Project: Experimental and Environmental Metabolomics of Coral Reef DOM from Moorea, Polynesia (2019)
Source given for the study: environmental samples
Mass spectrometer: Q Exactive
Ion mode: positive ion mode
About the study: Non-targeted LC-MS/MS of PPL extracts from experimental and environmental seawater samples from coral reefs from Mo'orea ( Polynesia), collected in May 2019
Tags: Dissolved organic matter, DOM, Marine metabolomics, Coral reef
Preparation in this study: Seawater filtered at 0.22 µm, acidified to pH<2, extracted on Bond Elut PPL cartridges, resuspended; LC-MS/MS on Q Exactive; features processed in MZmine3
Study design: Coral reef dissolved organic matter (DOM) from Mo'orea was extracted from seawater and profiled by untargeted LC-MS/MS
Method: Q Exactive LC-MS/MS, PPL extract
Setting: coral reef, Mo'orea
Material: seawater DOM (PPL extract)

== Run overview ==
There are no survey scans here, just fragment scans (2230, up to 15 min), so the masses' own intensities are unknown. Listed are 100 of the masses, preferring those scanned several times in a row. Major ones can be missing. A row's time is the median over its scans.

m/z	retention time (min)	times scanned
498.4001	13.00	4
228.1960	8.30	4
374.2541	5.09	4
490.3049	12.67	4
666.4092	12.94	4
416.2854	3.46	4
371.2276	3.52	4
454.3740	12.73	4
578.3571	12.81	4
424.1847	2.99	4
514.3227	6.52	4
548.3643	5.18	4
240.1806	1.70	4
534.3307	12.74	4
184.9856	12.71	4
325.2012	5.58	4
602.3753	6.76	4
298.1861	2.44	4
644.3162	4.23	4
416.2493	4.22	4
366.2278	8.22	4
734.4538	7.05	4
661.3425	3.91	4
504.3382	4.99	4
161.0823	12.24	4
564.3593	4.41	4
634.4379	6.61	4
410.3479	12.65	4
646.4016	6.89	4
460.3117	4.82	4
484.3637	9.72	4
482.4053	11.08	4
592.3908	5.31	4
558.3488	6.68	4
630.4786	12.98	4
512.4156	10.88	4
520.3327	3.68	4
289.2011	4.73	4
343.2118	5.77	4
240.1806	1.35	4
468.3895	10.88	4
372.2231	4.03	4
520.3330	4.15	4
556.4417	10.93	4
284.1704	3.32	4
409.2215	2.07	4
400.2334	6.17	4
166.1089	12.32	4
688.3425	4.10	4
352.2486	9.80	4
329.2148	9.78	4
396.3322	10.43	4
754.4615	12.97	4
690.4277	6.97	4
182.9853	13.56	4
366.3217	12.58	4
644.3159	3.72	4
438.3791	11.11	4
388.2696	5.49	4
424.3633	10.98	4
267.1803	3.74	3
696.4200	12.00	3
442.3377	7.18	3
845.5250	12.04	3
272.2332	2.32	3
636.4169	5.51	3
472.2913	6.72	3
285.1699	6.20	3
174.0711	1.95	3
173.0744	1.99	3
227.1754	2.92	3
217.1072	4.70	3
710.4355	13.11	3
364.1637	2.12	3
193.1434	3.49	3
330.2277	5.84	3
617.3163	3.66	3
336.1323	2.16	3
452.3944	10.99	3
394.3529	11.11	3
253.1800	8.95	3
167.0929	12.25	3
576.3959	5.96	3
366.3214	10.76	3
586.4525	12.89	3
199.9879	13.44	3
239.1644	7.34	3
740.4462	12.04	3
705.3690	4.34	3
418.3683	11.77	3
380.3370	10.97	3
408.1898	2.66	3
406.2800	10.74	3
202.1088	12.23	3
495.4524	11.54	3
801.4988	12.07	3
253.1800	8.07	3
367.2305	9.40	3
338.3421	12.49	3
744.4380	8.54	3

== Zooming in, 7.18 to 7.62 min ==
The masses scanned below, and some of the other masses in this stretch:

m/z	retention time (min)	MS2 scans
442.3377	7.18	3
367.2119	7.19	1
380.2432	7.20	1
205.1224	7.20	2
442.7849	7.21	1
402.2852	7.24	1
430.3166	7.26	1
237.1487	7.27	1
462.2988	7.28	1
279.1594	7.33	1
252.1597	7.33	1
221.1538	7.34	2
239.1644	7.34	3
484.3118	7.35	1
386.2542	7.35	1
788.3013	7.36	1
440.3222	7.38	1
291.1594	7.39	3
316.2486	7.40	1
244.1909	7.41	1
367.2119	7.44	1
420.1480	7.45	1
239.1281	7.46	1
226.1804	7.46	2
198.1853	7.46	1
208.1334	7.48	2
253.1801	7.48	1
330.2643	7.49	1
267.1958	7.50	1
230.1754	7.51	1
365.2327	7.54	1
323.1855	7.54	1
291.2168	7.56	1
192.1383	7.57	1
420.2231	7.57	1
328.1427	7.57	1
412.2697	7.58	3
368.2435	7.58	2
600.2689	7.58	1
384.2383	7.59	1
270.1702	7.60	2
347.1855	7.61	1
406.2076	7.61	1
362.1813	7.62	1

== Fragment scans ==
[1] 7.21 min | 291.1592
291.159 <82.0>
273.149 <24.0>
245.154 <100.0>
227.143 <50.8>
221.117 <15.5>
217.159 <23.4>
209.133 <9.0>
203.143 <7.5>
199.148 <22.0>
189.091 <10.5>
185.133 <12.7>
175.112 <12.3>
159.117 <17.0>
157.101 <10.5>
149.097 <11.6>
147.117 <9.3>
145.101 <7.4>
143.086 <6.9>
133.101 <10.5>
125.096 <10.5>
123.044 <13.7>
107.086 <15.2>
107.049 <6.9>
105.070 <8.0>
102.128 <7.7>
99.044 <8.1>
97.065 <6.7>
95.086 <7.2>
C17H23O4+; most likely C17H22O4 as [M+H]+. No structure assigned. (p = 0.91).
Peak formulas, by exact mass:
- 95.086 = C7H11+
- 97.065 = C6H9O+
- 99.044 = C5H7O2+
- 105.070 = C8H9+
- 107.049 = C7H7O+
- 107.086 = C8H11+
- 123.044 = C7H7O2+
- 125.096 = C8H13O+
- 143.086 = C11H11+
- 145.101 = C11H13+
- 147.117 = C11H15+
- 149.097 = C10H13O+
- 157.101 = C12H13+
- 159.117 = C12H15+
- 175.112 = C12H15O+
- 185.133 = C14H17+
- 189.091 = C12H13O2+
- 199.148 = C15H19+ (C2H4O4 lost)
- 203.143 = C14H19O+ (C3H4O3 lost)
- 209.133 = C16H17+
- 217.159 = C15H21O+ (C2H2O3 lost)
- 221.117 = C13H17O3+ (C4H6O lost)
- 227.143 = C16H19O+ (CH2O2 + H2O lost)
- 245.154 = C16H21O2+ (CH2O2 lost)
- 273.149 = C17H21O3+ (H2O lost)
- 291.159 = C17H23O4+ precursor

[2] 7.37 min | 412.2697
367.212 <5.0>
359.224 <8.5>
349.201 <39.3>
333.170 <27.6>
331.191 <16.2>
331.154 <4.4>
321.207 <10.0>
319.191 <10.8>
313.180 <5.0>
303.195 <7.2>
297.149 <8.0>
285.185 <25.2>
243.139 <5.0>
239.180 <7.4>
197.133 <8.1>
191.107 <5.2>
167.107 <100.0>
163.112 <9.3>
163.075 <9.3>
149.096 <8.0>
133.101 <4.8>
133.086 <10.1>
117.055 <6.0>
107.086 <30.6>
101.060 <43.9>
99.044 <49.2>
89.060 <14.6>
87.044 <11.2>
C22H38NO6+; most likely C22H34O6 as [M+NH4]+. No structure assigned. (p = 0.91).
Peak formulas, by exact mass:
- 87.044 = C4H7O2+
- 99.044 = C5H7O2+
- 101.060 = C5H9O2+
- 107.086 = C8H11+
- 117.055 = C5H9O3+
- 149.096 = C10H13O+
- 163.075 = C10H11O2+
- 163.112 = C11H15O+
- 167.107 = C10H15O2+
- 191.107 = C12H15O2+
- 197.133 = C15H17+
- 285.185 = C19H25O2+
- 303.195 = C19H27O3+
- 313.180 = C20H25O3+
- 319.191 = C19H27O4+
- 321.207 = C19H29O4+ (C3H9NO2 lost)
- 331.191 = C20H27O4+
- 349.201 = C20H29O5+
- 367.212 = C20H31O6+ (C2H7N lost)

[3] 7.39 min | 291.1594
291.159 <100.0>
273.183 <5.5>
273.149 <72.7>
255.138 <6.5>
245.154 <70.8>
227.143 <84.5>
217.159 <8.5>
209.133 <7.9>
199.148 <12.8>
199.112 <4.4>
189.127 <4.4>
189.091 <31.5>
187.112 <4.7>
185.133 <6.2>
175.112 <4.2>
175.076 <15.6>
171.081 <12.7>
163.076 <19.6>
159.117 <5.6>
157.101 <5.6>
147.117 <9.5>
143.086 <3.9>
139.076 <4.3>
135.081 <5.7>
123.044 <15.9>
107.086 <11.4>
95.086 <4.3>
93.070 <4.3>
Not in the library, but it fragments like a known compound (CC1C(=O)OC2C3=C(CO)C(=O)C=CC3(C)CCC12) offset by +28.0313 = +C2H4. Ion C17H23O4+, neutral C17H22O4. The formula is firmer than the structure.
Peak formulas, by exact mass:
- 93.070 = C7H9+
- 107.086 = C8H11+
- 135.081 = C9H11O+
- 143.086 = C11H11+
- 147.117 = C11H15+
- 157.101 = C12H13+
- 159.117 = C12H15+
- 171.081 = C12H11O+
- 175.076 = C11H11O2+
- 175.112 = C12H15O+
- 185.133 = C14H17+
- 187.112 = C13H15O+
- 189.091 = C12H13O2+
- 189.127 = C13H17O+
- 199.112 = C14H15O+ (C3H8O3 lost)
- 199.148 = C15H19+ (C2H4O4 lost)
- 209.133 = C16H17+
- 217.159 = C15H21O+ (C2H2O3 lost)
- 227.143 = C16H19O+ (CH2O2 + H2O lost)
- 245.154 = C16H21O2+ (CH2O2 lost)
- 255.138 = C17H19O2+ (2 H2O lost)
- 273.149 = C17H21O3+ (H2O lost)
- 291.159 = C17H23O4+ precursor

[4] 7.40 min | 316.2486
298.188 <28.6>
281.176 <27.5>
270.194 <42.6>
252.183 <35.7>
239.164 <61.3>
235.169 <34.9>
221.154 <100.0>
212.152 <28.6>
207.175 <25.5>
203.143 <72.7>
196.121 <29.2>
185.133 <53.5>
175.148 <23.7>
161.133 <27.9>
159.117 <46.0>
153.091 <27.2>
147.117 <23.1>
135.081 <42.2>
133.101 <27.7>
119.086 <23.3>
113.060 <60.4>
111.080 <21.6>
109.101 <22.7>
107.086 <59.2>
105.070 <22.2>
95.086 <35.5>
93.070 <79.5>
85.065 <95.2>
Ion formula probably C17H34NO4+. (p = 0.57).
Peak formulas, by exact mass:
- 85.065 = C5H9O+
- 93.070 = C7H9+
- 95.086 = C7H11+
- 105.070 = C8H9+
- 107.086 = C8H11+
- 109.101 = C8H13+
- 111.080 = C7H11O+
- 113.060 = C6H9O2+
- 119.086 = C9H11+
- 135.081 = C9H11O+
- 147.117 = C11H15+
- 153.091 = C9H13O2+
- 159.117 = C12H15+
- 161.133 = C12H17+
- 185.133 = C14H17+
- 203.143 = C14H19O+
- 207.175 = C14H23O+
- 221.154 = C14H21O2+
- 235.169 = C15H23O2+
- 239.164 = C14H23O3+

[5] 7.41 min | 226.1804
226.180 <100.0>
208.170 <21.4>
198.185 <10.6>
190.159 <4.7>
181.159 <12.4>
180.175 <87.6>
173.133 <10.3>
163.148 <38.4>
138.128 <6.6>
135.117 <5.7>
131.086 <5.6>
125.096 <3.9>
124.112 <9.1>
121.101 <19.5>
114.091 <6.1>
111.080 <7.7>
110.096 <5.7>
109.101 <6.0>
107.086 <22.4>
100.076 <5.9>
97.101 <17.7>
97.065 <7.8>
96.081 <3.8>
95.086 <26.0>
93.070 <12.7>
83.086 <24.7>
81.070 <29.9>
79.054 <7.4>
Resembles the [M+H-H2O]+ spectrum of Brassylic acid (O=C(O)CCCCCCCCCCCC(=O)O, m/z 227.1642); the precursor differs by +HN -O. Ion formula C13H24NO2+. Suggests O replaced by NH (such as acid to amide). The formula is firmer than the structure.
Peak formulas, by exact mass:
- 79.054 = C6H7+
- 81.070 = C6H9+
- 83.086 = C6H11+
- 93.070 = C7H9+
- 95.086 = C7H11+
- 96.081 = C6H10N+
- 97.065 = C6H9O+
- 97.101 = C7H13+
- 100.076 = C5H10NO+
- 107.086 = C8H11+
- 109.101 = C8H13+
- 110.096 = C7H12N+
- 111.080 = C7H11O+
- 114.091 = C6H12NO+
- 121.101 = C9H13+
- 124.112 = C8H14N+
- 125.096 = C8H13O+
- 131.086 = C10H11+
- 135.117 = C10H15+ (C3H9NO2 lost)
- 138.128 = C9H16N+ (C4H8O2 lost)
- 163.148 = C12H19+ (CH5NO2 lost)
- 173.133 = C13H17+ (2 H2O + NH3 lost)
- 180.175 = C12H22N+ (CH2O2 lost)
- 181.159 = C12H21O+ (CH3NO lost)
- 190.159 = C13H20N+ (2 H2O lost)
- 208.170 = C13H22NO+ (H2O lost)
- 226.180 = C13H24NO2+ precursor

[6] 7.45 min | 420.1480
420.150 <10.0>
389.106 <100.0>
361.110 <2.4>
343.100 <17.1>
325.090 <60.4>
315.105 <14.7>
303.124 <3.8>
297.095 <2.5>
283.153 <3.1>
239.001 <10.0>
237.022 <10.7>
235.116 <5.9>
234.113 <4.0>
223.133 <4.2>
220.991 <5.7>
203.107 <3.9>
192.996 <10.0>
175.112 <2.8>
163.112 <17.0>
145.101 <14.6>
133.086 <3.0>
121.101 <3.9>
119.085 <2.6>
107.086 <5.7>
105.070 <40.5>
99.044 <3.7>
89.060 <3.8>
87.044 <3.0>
Candidate ion formulas, none certain: C21H26NO6S+, score 0.83. Assuming C21H26NO6S+: fragment formulas: 389.106 C20H21O6S+, 343.100 C19H19O4S+, 325.090 C19H17O3S+, 315.105 C18H19O3S+, 239.001 C10H7O5S+, 237.022 C11H9O4S+, 235.116 C14H19OS+, 223.133 C13H19O3+, 192.996 C9H5O3S+, 163.112 C11H15O+, 145.101 C11H13+, 107.086 C8H11+, 105.070 C8H9+. Neutral losses: CH5N to 389.106.

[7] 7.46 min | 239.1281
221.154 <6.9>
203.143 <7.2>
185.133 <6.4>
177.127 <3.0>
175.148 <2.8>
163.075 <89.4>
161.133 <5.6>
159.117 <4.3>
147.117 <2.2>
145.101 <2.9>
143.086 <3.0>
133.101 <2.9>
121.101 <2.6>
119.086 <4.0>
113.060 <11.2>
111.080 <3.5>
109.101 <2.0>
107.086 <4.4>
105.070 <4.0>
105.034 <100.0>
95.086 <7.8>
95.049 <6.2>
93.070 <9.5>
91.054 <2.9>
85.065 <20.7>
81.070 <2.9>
C13H19O4+; most likely C13H18O4 as [M+H]+. No structure assigned. (p = 0.96). Class: Benzene and substituted derivatives.
Peak formulas, by exact mass:
- 85.065 = C5H9O+
- 93.070 = C7H9+
- 95.049 = C6H7O+
- 95.086 = C7H11+
- 105.034 = C7H5O+
- 107.086 = C8H11+
- 113.060 = C6H9O2+
- 159.117 = C12H15+ (CH4O4 lost)
- 161.133 = C12H17+ (CH2O4 lost)
- 163.075 = C10H11O2+ (C3H8O2 lost)

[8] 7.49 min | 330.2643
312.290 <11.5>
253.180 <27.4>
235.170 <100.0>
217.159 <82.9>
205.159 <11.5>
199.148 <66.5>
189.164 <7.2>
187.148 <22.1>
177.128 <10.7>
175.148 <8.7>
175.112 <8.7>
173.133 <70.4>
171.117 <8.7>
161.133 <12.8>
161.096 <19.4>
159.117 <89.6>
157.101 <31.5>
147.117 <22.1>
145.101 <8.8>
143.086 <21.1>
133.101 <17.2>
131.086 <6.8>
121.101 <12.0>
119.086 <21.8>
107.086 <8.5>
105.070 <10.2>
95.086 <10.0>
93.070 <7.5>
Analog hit: 12-Hydroxy-6-epi-albrassitriol | CC1(C)CCCC2(C)C1C(O)C=C(CO)C2(O)CO | [M+NH4]+ | delta +42.0470 | +C3H6. Formula C18H32O4, [M+NH4]+. The scaffold is a hypothesis.
Peak formulas, by exact mass:
- 93.070 = C7H9+
- 95.086 = C7H11+
- 105.070 = C8H9+
- 107.086 = C8H11+
- 119.086 = C9H11+
- 121.101 = C9H13+
- 131.086 = C10H11+
- 143.086 = C11H11+
- 145.101 = C11H13+
- 147.117 = C11H15+
- 157.101 = C12H13+
- 159.117 = C12H15+
- 161.096 = C11H13O+
- 161.133 = C12H17+
- 171.117 = C13H15+
- 173.133 = C13H17+
- 175.148 = C13H19+
- 177.128 = C12H17O+
- 199.148 = C15H19+
- 217.159 = C15H21O+
- 235.170 = C15H23O2+

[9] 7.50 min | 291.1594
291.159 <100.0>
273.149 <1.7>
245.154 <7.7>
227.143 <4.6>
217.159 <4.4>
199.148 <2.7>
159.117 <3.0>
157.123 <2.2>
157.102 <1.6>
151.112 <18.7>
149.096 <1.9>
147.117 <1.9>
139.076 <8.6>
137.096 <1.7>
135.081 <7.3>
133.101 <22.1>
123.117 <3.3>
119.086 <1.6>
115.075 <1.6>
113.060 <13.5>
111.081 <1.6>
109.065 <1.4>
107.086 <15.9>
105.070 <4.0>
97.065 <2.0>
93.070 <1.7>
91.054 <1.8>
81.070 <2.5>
Ion formula C17H23O4+; adduct and structure open. (p = 0.99).
Peak formulas, by exact mass:
- 81.070 = C6H9+
- 91.054 = C7H7+
- 93.070 = C7H9+
- 97.065 = C6H9O+
- 105.070 = C8H9+
- 107.086 = C8H11+
- 109.065 = C7H9O+
- 111.081 = C7H11O+
- 113.060 = C6H9O2+
- 115.075 = C6H11O2+
- 119.086 = C9H11+
- 123.117 = C9H15+
- 135.081 = C9H11O+
- 137.096 = C9H13O+
- 139.076 = C8H11O2+
- 147.117 = C11H15+
- 149.096 = C10H13O+
- 151.112 = C10H15O+
- 157.102 = C12H13+
- 157.123 = C9H17O2+
- 159.117 = C12H15+
- 199.148 = C15H19+ (C2H4O4 lost)
- 217.159 = C15H21O+ (C2H2O3 lost)
- 227.143 = C16H19O+ (CH2O2 + H2O lost)
- 245.154 = C16H21O2+ (CH2O2 lost)
- 273.149 = C17H21O3+ (H2O lost)
- 291.159 = C17H23O4+ precursor

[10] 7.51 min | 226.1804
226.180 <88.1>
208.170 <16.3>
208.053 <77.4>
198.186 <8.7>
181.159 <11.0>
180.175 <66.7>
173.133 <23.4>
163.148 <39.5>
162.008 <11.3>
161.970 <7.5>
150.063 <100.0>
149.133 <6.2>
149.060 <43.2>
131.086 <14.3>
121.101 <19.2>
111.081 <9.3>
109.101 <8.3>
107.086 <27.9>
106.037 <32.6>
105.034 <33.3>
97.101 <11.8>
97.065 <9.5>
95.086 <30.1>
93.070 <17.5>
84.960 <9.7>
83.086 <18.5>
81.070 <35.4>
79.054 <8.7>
Ion formula C13H24NO2+; adduct and structure open. (p = 1.00).
Peak formulas, by exact mass:
- 79.054 = C6H7+
- 81.070 = C6H9+
- 83.086 = C6H11+
- 93.070 = C7H9+
- 95.086 = C7H11+
- 97.065 = C6H9O+
- 97.101 = C7H13+
- 105.034 = C7H5O+
- 107.086 = C8H11+
- 109.101 = C8H13+
- 111.081 = C7H11O+
- 121.101 = C9H13+
- 131.086 = C10H11+
- 149.133 = C11H17+ (C2H7NO2 lost)
- 163.148 = C12H19+ (CH5NO2 lost)
- 173.133 = C13H17+ (2 H2O + NH3 lost)
- 180.175 = C12H22N+ (CH2O2 lost)
- 181.159 = C12H21O+ (CH3NO lost)
- 198.186 = C12H24NO+ (CO lost)
- 208.170 = C13H22NO+ (H2O lost)
- 226.180 = C13H24NO2+ precursor

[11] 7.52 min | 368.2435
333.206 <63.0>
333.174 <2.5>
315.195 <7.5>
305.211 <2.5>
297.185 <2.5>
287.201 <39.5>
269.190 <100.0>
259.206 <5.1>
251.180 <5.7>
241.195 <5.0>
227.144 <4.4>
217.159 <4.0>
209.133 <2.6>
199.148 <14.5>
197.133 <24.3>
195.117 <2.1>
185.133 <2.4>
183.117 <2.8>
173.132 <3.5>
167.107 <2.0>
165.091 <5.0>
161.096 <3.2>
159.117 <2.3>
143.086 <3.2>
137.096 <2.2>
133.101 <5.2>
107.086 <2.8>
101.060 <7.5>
C20H34NO5+; most likely C20H30O5 as [M+NH4]+. No structure assigned. (p = 0.98).
Peak formulas, by exact mass:
- 101.060 = C5H9O2+
- 165.091 = C10H13O2+
- 197.133 = C15H17+
- 199.148 = C15H19+
- 217.159 = C15H21O+
- 241.195 = C18H25+
- 251.180 = C19H23+
- 259.206 = C18H27O+
- 269.190 = C19H25O+
- 287.201 = C19H27O2+
- 315.195 = C20H27O3+ (2 H2O + NH3 lost)
- 333.206 = C20H29O4+ (H2O + NH3 lost)

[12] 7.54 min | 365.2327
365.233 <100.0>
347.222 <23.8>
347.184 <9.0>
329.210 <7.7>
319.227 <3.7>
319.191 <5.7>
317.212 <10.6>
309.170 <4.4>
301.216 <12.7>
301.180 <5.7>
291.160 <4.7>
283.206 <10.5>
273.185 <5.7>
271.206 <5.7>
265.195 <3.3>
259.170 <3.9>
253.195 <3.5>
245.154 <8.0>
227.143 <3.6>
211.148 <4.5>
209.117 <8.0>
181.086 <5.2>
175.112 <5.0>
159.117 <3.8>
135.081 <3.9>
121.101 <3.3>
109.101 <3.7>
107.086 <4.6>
Ion formula C21H33O5+; adduct and structure open. (p = 1.00).
Peak formulas, by exact mass:
- 107.086 = C8H11+
- 109.101 = C8H13+
- 121.101 = C9H13+
- 135.081 = C9H11O+
- 159.117 = C12H15+
- 175.112 = C12H15O+
- 181.086 = C10H13O3+
- 209.117 = C12H17O3+
- 245.154 = C16H21O2+
- 253.195 = C19H25+
- 259.170 = C17H23O2+
- 265.195 = C20H25+
- 271.206 = C19H27O+ (C2H6O4 lost)
- 273.185 = C18H25O2+ (C3H8O3 lost)
- 283.206 = C20H27O+
- 291.160 = C17H23O4+ (C4H10O lost)
- 301.180 = C19H25O3+
- 301.216 = C20H29O2+ (CH2O2 + H2O lost)
- 309.170 = C17H25O5+ (C4H8 lost)
- 317.212 = C20H29O3+ (CH4O2 lost)
- 319.191 = C19H27O4+ (C2H6O lost)
- 319.227 = C20H31O3+ (CH2O2 lost)
- 329.210 = C21H29O3+ (2 H2O lost)
- 347.222 = C21H31O4+ (H2O lost)
- 365.233 = C21H33O5+ precursor

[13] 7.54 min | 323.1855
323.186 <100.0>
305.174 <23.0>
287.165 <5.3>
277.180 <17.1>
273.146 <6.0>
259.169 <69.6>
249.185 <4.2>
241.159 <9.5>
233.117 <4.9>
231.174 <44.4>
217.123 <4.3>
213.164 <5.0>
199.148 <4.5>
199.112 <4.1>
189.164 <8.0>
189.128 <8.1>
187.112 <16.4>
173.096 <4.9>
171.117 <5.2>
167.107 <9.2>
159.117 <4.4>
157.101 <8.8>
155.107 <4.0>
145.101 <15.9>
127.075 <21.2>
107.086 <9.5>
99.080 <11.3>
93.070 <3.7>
C18H27O5+; most likely C18H26O5 as [M+H]+. No structure assigned. (p = 0.77).
Peak formulas, by exact mass:
- 93.070 = C7H9+
- 99.080 = C6H11O+
- 107.086 = C8H11+
- 127.075 = C7H11O2+
- 145.101 = C11H13+
- 155.107 = C9H15O2+
- 157.101 = C12H13+
- 159.117 = C12H15+
- 167.107 = C10H15O2+
- 171.117 = C13H15+
- 173.096 = C12H13O+
- 187.112 = C13H15O+
- 189.128 = C13H17O+
- 189.164 = C14H21+
- 199.148 = C15H19+
- 213.164 = C16H21+
- 217.123 = C14H17O2+
- 231.174 = C16H23O+ (C2H4O4 lost)
- 233.117 = C14H17O3+ (C4H10O2 lost)
- 241.159 = C17H21O+
- 249.185 = C16H25O2+ (C2H2O3 lost)
- 259.169 = C17H23O2+ (CH2O2 + H2O lost)
- 277.180 = C17H25O3+ (CH2O2 lost)
- 287.165 = C18H23O3+ (2 H2O lost)
- 305.174 = C18H25O4+ (H2O lost)
- 323.186 = C18H27O5+ precursor

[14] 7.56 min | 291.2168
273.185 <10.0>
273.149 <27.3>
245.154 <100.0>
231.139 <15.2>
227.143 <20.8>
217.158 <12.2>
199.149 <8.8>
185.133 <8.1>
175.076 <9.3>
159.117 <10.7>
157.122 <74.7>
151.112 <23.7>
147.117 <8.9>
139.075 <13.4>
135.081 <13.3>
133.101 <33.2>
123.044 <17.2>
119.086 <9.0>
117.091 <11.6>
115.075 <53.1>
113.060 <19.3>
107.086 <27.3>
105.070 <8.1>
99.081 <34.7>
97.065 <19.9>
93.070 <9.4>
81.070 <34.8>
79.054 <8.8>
Ion formula probably C15H31O5+. This scan alone may not settle the call. (p = 0.74).
Peak formulas, by exact mass:
- 79.054 = C6H7+
- 81.070 = C6H9+
- 93.070 = C7H9+
- 97.065 = C6H9O+
- 99.081 = C6H11O+
- 105.070 = C8H9+
- 107.086 = C8H11+
- 113.060 = C6H9O2+
- 115.075 = C6H11O2+
- 117.091 = C6H13O2+
- 119.086 = C9H11+
- 123.044 = C7H7O2+
- 135.081 = C9H11O+
- 139.075 = C8H11O2+
- 147.117 = C11H15+
- 151.112 = C10H15O+
- 157.122 = C9H17O2+
- 159.117 = C12H15+

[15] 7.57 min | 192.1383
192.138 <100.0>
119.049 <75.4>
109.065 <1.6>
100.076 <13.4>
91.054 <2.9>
[M+H]+ of C12H17NO: DEET, CCN(CC)C(=O)c1cccc(C)c1. (p = 0.94). Class: Benzene and substituted derivatives.
Peak formulas, by exact mass:
- 100.076 = C5H10NO+ from *C(=O)N(CC)CC
- 119.049 = C8H7O+ from *C(=O)c1cccc(C)c1
- 192.138 = C12H18NO+ precursor
Candidates for C12H17NO [M+H]+, with the chance of each:
- 0.94 DEET, CCN(CC)C(=O)c1cccc(C)c1
- 0.06 not listed

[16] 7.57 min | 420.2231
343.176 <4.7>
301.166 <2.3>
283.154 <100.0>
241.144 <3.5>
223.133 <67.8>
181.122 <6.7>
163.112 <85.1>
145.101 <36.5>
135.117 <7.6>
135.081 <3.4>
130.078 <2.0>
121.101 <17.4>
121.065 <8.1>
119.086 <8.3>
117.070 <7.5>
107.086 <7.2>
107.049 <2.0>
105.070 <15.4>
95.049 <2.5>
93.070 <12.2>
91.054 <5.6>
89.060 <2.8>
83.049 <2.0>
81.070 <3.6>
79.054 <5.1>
C19H34NO9+; most likely C19H30O9 as [M+NH4]+. No structure assigned. (p = 0.99).
Peak formulas, by exact mass:
- 79.054 = C6H7+
- 91.054 = C7H7+
- 93.070 = C7H9+
- 105.070 = C8H9+
- 107.086 = C8H11+
- 117.070 = C9H9+
- 119.086 = C9H11+
- 121.065 = C8H9O+
- 121.101 = C9H13+
- 135.117 = C10H15+
- 145.101 = C11H13+
- 163.112 = C11H15O+
- 181.122 = C11H17O2+
- 223.133 = C13H19O3+
- 283.154 = C15H23O5+
- 343.176 = C17H27O7+ (C2H7NO2 lost)
Candidates for C19H30O9 [M+NH4]+, with the chance of each:
- 0.07 CC(=O)OCC(OC(C)=O)C(OC(C)=O)C1OC(C)(C)CC(OC(C)=O)C1C
- 0.03 CCC(OC(C)=O)C(C)C1OC(OC(C)=O)(C(=O)OC)CC(OC(C)=O)C1C
- 0.90 not listed

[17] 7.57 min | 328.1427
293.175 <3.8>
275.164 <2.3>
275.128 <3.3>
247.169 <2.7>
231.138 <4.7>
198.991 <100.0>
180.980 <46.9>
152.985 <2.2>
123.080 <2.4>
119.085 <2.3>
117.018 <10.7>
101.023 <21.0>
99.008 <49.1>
Ion formula probably C12H26NO7S+. (p = 0.56).
Peak formulas, by exact mass:
- 99.008 = C4H3O3+
- 101.023 = C4H5O3+
- 117.018 = C4H5O4+
- 198.991 = C4H7O7S+

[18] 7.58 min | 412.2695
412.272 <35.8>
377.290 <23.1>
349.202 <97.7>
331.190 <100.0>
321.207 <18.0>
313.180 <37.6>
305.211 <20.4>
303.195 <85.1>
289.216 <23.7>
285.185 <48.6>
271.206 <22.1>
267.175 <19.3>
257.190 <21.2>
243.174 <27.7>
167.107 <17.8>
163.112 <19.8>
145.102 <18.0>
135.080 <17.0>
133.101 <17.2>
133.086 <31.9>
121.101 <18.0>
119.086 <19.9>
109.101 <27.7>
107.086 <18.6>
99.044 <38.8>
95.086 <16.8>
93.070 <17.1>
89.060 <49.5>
Ion formula probably C22H38NO6+. (p = 0.81).
Peak formulas, by exact mass:
- 93.070 = C7H9+
- 95.086 = C7H11+
- 99.044 = C5H7O2+
- 107.086 = C8H11+
- 109.101 = C8H13+
- 119.086 = C9H11+
- 121.101 = C9H13+
- 135.080 = C9H11O+
- 145.102 = C11H13+
- 163.112 = C11H15O+
- 167.107 = C10H15O2+
- 267.175 = C19H23O+
- 271.206 = C19H27O+
- 285.185 = C19H25O2+
- 289.216 = C19H29O2+
- 303.195 = C19H27O3+
- 305.211 = C19H29O3+
- 313.180 = C20H25O3+
- 321.207 = C19H29O4+ (C3H9NO2 lost)
- 331.190 = C20H27O4+
- 349.202 = C20H29O5+
- 412.272 = C22H38NO6+ precursor

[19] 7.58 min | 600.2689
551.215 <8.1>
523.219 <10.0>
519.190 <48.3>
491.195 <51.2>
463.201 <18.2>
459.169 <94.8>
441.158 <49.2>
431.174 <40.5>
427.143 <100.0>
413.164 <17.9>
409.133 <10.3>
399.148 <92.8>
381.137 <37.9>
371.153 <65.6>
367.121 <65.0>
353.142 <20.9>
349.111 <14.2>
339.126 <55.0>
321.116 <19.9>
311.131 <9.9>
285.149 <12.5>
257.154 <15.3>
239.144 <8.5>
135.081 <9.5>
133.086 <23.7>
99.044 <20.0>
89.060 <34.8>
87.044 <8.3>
Fragments with one fitting formula: 135.081 C9H11O+, 99.044 C5H7O2+, 89.060 C4H9O2+, 87.044 C4H7O2+. Often a marker: 89.060 (polyethylene glycol unit); isomers are possible.

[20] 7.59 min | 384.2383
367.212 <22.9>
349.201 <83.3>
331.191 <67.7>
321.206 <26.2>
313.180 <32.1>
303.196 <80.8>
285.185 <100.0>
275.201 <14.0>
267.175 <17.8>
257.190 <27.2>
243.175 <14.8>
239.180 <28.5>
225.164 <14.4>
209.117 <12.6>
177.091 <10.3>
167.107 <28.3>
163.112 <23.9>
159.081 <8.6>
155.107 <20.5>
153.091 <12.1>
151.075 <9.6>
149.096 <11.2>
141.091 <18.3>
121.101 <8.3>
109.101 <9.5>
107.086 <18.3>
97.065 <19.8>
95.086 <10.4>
C20H34NO6+; most likely C20H30O6 as [M+NH4]+. No structure assigned. (p = 0.96).
Peak formulas, by exact mass:
- 95.086 = C7H11+
- 97.065 = C6H9O+
- 107.086 = C8H11+
- 109.101 = C8H13+
- 121.101 = C9H13+
- 141.091 = C8H13O2+
- 149.096 = C10H13O+
- 151.075 = C9H11O2+
- 153.091 = C9H13O2+
- 155.107 = C9H15O2+
- 159.081 = C11H11O+
- 163.112 = C11H15O+
- 167.107 = C10H15O2+
- 177.091 = C11H13O2+
- 209.117 = C12H17O3+
- 225.164 = C17H21+
- 239.180 = C18H23+
- 243.175 = C17H23O+
- 257.190 = C18H25O+
- 267.175 = C19H23O+
- 275.201 = C18H27O2+
- 285.185 = C19H25O2+
- 303.196 = C19H27O3+
- 313.180 = C20H25O3+
- 321.206 = C19H29O4+ (CH5NO2 lost)
- 331.191 = C20H27O4+ (2 H2O + NH3 lost)
- 349.201 = C20H29O5+ (H2O + NH3 lost)
- 367.212 = C20H31O6+ (NH3 lost)

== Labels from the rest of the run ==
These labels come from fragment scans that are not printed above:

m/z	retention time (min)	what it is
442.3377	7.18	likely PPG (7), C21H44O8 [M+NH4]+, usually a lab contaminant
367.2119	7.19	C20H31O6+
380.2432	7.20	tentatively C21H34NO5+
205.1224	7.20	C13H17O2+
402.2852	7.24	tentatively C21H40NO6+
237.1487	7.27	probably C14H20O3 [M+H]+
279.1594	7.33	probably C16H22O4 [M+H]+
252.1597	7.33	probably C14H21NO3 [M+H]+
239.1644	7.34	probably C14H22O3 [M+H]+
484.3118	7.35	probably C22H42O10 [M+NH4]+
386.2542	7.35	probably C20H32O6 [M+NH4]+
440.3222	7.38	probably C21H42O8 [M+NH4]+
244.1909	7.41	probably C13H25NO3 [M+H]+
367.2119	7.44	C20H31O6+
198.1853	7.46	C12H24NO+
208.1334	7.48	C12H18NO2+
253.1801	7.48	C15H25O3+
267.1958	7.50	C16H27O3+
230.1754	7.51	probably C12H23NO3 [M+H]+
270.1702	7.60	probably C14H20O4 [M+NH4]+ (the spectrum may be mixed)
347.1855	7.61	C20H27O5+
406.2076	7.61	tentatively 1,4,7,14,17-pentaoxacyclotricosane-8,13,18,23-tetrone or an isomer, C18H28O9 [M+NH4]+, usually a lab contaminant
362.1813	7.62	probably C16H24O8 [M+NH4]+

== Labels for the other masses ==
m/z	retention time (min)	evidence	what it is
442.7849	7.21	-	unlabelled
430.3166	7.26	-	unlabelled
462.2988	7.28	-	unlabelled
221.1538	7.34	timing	probably [M+H-H2O]+ of the molecule that gives 239.1644 (C14H22O3)
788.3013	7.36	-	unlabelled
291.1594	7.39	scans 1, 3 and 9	probably C17H22O4 [M+H]+
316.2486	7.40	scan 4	tentatively C17H34NO4+
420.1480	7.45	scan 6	unlabelled
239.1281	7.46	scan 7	probably C13H18O4 [M+H]+
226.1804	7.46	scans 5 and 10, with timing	probably [M+H-H2O]+ of the molecule that gives 244.1909 (C13H25NO3)
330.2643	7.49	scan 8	probably C18H32O4 [M+NH4]+
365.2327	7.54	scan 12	C21H33O5+
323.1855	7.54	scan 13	probably C18H26O5 [M+H]+
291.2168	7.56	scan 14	tentatively C15H31O5+
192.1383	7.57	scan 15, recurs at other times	DEET, C12H17NO [M+H]+ (perhaps background, or a peak's tail)
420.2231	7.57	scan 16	probably C19H30O9 [M+NH4]+
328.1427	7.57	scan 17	tentatively C12H26NO7S+
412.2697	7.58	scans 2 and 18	probably C22H34O6 [M+NH4]+
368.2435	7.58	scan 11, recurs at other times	probably C20H30O5 [M+NH4]+ (perhaps background, or a peak's tail)
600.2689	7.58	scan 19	unlabelled
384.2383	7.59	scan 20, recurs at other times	probably C20H30O6 [M+NH4]+ (perhaps background, or a peak's tail)

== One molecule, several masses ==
- At 7.34 min, 2 masses probably come from one molecule, C14H22O3: 239.1644 [M+H]+ and 221.1538 [M+H-H2O]+.
- At 7.41 min, 2 masses probably come from one molecule, C13H25NO3: 244.1909 [M+H]+ and 226.1804 [M+H-H2O]+.